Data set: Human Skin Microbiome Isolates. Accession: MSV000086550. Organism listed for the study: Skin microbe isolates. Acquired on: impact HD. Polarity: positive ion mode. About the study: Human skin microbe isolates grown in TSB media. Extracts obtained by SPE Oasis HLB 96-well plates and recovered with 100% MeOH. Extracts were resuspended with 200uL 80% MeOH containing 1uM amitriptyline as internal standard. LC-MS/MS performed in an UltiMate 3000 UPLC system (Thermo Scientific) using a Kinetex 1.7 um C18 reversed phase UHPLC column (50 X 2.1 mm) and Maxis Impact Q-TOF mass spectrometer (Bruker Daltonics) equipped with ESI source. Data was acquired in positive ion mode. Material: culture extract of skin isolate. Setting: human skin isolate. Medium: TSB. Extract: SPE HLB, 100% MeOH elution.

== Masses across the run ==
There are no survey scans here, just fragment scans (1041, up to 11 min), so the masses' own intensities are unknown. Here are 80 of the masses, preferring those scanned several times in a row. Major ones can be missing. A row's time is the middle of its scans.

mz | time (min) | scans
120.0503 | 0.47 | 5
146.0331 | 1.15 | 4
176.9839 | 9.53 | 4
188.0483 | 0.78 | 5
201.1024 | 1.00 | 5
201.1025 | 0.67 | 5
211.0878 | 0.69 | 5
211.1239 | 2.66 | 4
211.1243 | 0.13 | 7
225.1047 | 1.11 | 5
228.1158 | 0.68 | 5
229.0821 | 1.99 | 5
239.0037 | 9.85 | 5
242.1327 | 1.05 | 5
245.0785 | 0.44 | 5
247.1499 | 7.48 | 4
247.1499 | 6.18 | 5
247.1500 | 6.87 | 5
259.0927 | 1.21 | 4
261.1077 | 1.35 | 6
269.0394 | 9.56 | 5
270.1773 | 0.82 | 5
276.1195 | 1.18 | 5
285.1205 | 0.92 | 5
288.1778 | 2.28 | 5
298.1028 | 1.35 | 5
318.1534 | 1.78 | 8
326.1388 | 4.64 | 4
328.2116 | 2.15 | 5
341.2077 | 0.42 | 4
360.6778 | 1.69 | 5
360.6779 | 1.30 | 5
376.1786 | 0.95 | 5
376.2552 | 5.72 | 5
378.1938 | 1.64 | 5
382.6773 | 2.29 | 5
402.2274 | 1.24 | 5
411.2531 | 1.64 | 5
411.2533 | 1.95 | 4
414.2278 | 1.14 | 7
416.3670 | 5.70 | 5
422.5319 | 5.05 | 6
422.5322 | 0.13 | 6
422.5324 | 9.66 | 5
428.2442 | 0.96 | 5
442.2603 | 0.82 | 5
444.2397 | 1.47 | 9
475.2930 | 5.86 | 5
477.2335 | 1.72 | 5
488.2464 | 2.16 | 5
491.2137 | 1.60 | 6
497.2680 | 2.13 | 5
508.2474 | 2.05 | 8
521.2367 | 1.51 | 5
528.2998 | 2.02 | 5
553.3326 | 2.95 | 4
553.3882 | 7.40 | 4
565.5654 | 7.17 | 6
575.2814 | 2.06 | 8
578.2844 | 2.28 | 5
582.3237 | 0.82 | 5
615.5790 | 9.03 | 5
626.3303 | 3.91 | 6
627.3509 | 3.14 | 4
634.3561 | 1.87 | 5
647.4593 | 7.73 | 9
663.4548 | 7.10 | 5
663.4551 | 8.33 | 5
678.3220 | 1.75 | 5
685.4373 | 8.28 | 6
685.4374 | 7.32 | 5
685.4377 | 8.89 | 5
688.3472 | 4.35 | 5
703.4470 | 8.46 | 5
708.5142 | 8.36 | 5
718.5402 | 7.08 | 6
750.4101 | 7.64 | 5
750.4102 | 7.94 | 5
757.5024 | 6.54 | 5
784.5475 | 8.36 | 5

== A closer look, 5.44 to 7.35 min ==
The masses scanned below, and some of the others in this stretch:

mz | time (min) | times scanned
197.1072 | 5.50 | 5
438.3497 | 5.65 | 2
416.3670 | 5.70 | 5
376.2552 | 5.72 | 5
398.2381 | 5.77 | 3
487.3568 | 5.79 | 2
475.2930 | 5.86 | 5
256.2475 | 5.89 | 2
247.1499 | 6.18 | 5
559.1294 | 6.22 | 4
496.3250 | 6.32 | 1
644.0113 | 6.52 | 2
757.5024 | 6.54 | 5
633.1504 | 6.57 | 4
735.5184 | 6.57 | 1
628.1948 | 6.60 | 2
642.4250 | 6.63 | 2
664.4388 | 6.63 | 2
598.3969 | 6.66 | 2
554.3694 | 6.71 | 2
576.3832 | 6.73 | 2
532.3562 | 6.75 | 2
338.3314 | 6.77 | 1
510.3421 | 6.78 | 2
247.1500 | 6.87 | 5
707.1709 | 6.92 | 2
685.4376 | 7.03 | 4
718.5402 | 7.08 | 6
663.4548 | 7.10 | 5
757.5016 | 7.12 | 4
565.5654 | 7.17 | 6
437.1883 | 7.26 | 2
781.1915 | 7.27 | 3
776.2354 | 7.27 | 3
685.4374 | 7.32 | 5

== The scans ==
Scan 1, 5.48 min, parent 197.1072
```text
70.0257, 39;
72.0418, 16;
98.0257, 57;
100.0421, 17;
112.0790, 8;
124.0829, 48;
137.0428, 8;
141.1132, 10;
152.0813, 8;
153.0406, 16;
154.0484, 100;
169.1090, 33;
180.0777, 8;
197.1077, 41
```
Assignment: No confident match or formula.

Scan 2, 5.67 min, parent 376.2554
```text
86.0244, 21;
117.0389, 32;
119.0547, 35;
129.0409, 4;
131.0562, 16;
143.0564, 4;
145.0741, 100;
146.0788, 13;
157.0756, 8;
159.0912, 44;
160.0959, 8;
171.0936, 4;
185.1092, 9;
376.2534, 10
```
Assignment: Fragments with one fitting formula: 159.0912 C10H11N2+, 157.0756 C10H9N2+. Possible markers: 159.0912 (tryptophan immonium).

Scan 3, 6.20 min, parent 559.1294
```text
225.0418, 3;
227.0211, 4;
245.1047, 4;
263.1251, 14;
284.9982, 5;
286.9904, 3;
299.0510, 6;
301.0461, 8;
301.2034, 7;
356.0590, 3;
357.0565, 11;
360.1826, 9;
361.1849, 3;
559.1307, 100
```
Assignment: Tentative composition C26H25ClN6NaO3S+. A better scan would help confirm this. (p = 0.69).
Peak assignments: 360.1826 C21H22N5O+ loss of C5H3ClNNaO2S | 559.1307 C26H25ClN6NaO3S+ (precursor)
Chance of each structure for C26H25ClN6O3S [M+Na]+: 8% N#CCCN(C1CCCC1)S(=O)(=O)c1ccc(Nc2ncc3c(n2)-c2ccc(Cl)cc2NC(=O)C3)cc1 | 3% [C-]#[N+]CCN(C1CCCC1)S(=O)(=O)c1ccc(Nc2ncc3c(n2)-c2ccc(Cl)cc2NC(=O)C3)cc1 | 89% something else

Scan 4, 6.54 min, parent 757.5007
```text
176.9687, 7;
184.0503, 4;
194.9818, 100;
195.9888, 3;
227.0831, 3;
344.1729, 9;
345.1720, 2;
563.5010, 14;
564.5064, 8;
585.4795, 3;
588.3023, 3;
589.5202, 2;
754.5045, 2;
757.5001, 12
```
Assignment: Tentative composition C39H75NaO10P+.
Peak assignments: 563.5010 C34H68NaO4+ loss of C5H7O6P | 757.5001 C39H75NaO10P+ (precursor)

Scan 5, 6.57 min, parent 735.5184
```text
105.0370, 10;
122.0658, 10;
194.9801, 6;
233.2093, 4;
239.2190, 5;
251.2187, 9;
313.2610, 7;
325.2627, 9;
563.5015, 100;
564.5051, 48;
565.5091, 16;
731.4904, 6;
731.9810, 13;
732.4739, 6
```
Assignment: Likely formula C39H75O10P ([M+H]+, ion C39H76O10P+). (p = 0.92). Likely class: Glycerophospholipids.
Peak assignments: 563.5015 C36H67O4+ loss of C3H9O6P

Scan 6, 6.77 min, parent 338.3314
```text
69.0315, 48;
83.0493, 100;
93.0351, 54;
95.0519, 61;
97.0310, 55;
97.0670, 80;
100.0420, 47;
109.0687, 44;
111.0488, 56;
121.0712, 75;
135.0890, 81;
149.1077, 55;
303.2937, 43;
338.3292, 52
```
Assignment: Neutral losses: H2O + NH3 to 303.2937. Fragments with one fitting formula: 83.0493 C5H7O+.

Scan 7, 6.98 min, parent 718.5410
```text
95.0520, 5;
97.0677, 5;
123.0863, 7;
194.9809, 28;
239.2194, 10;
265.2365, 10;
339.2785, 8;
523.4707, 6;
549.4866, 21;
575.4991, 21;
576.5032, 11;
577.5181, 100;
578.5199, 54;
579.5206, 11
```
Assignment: phosphatidylethanolamine; PE 34:1; C39H76NO8P; [M+H]+.
Peak assignments: 523.4707 C33H63O4+ loss of C6H14NO4P | 549.4866 C35H65O4+ loss of C4H12NO4P | 577.5181 C37H69O4+ loss of C2H8NO4P

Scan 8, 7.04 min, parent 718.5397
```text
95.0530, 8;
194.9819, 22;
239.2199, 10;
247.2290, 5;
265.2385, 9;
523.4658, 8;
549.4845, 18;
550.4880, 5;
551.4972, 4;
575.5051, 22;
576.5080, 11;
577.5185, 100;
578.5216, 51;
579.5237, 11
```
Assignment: Level 3: PE 34:1 | C39H76NO8P | [M+H]+. Only the total of carbons and double bonds is known.
Peak assignments: 575.5051 C37H67O4+ | 577.5185 C37H69O4+ loss of C2H8NO4P

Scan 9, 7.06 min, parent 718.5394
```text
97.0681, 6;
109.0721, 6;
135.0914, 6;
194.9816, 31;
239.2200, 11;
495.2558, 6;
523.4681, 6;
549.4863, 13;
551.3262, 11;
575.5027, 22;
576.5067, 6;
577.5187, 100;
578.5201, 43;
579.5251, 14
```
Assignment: phosphatidylethanolamine; PE 34:1; C39H76NO8P; [M+H]+.
Peak assignments: 549.4863 C35H65O4+ loss of C4H12NO4P | 575.5027 C37H67O4+ | 577.5187 C37H69O4+ loss of C2H8NO4P

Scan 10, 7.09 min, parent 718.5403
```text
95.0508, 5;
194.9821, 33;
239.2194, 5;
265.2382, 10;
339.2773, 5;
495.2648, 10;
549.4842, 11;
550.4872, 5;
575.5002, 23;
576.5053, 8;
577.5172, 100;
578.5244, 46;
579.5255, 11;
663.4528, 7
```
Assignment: [M+H]+ of PE 34:1, C39H76NO8P (rule-based lipid annotation).
Peak assignments: 577.5172 C37H69O4+ loss of C2H8NO4P

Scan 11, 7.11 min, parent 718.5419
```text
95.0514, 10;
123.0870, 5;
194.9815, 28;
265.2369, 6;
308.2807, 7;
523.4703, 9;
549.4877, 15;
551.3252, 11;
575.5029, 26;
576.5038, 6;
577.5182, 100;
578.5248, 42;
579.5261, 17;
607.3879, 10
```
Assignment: Lipid: PE 34:1 (C39H76NO8P, [M+H]+).
Peak assignments: 523.4703 C33H63O4+ loss of C6H14NO4P | 549.4877 C35H65O4+ loss of C4H12NO4P | 575.5029 C37H67O4+ | 577.5182 C37H69O4+ loss of C2H8NO4P

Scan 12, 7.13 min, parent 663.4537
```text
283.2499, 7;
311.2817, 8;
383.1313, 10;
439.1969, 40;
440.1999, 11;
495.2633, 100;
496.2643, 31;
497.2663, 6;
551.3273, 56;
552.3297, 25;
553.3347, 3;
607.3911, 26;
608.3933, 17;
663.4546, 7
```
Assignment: Level 2: Tris(2,4-di-tert-butylphenyl)phosphate | C42H63O4P | [M+H]+ | CC(C)(C)c1ccc(OP(=O)(Oc2ccc(C(C)(C)C)cc2C(C)(C)C)Oc2ccc(C(C)(C)C)cc2C(C)(C)C)c(C(C)(C)C)c1. (Organic phosphoric acids and derivatives).
Peak assignments: 551.3273 C34H48O4P+ loss of C8H16 | 607.3911 C38H56O4P+ loss of C4H8 | 663.4546 C42H64O4P+ (precursor)

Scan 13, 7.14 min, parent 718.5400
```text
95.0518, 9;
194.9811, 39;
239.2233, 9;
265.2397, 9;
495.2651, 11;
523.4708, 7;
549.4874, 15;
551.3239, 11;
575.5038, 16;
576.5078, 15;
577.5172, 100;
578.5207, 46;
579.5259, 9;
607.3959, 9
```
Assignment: PE 34:1, C39H76NO8P, [M+H]+; phosphatidylethanolamine by its class-specific fragments. Only the total of carbons and double bonds is known.
Peak assignments: 523.4708 C33H63O4+ loss of C6H14NO4P | 549.4874 C35H65O4+ loss of C4H12NO4P | 575.5038 C37H67O4+ | 577.5172 C37H69O4+ loss of C2H8NO4P

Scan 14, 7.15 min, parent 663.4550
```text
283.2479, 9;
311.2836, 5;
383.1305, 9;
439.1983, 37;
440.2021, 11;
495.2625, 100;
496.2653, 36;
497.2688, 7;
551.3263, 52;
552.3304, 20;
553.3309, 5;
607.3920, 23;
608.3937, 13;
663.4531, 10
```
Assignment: Ion formula C42H64O4P+; adduct and structure open. A better scan would help confirm this.

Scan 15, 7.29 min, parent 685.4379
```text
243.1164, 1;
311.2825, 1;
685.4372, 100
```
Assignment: Tentative composition C37H67O7P2+. A better scan would help confirm this.

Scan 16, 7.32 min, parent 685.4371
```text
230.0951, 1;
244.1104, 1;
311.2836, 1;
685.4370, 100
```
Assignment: Tentative composition C37H67O7P2+. A better scan would help confirm this.

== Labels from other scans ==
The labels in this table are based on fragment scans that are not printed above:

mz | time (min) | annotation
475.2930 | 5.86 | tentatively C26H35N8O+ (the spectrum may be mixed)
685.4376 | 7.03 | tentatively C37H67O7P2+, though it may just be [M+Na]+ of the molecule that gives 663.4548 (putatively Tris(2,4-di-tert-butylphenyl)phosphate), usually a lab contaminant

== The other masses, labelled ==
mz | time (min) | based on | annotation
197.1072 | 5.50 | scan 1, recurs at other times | no label (perhaps background, or a peak's tail)
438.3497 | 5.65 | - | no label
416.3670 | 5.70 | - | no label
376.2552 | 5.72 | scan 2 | no label
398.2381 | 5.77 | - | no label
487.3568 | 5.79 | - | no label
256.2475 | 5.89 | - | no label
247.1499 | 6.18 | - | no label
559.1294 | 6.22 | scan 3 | tentatively C26H25ClN6NaO3S+
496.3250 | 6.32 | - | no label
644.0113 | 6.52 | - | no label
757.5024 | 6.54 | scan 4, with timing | probably [M+Na]+ of the molecule that gives 735.5184 (C39H75O10P)
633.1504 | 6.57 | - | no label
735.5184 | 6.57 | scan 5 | probably C39H75O10P [M+H]+
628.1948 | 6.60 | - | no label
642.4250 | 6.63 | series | probably a PEG-type polymer or detergent, in a series 44.026 Da apart in neutral mass
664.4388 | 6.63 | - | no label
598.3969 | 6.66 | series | probably a PEG-type polymer or detergent, in a series 44.026 Da apart in neutral mass
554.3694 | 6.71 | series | probably a PEG-type polymer or detergent, in a series 44.026 Da apart in neutral mass
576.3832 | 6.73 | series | probably a PEG-type polymer or detergent, in a series 44.026 Da apart in neutral mass
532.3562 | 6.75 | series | probably a PEG-type polymer or detergent, in a series 44.026 Da apart in neutral mass
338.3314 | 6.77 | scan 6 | no label
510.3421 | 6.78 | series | probably a PEG-type polymer or detergent, in a series 44.026 Da apart in neutral mass
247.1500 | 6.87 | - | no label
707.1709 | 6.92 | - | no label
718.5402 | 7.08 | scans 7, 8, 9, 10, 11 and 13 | PE 34:1, C39H76NO8P [M+H]+
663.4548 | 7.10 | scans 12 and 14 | putatively Tris(2,4-di-tert-butylphenyl)phosphate, C42H63O4P [M+H]+, usually a lab contaminant
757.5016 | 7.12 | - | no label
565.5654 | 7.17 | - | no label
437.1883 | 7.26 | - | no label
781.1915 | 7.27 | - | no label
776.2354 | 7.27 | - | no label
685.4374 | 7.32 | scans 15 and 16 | tentatively C37H67O7P2+

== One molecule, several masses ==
- At 6.57 min, 2 masses probably come from one molecule, C39H75O10P: 735.5184 [M+H]+ and 757.5024 [M+Na]+.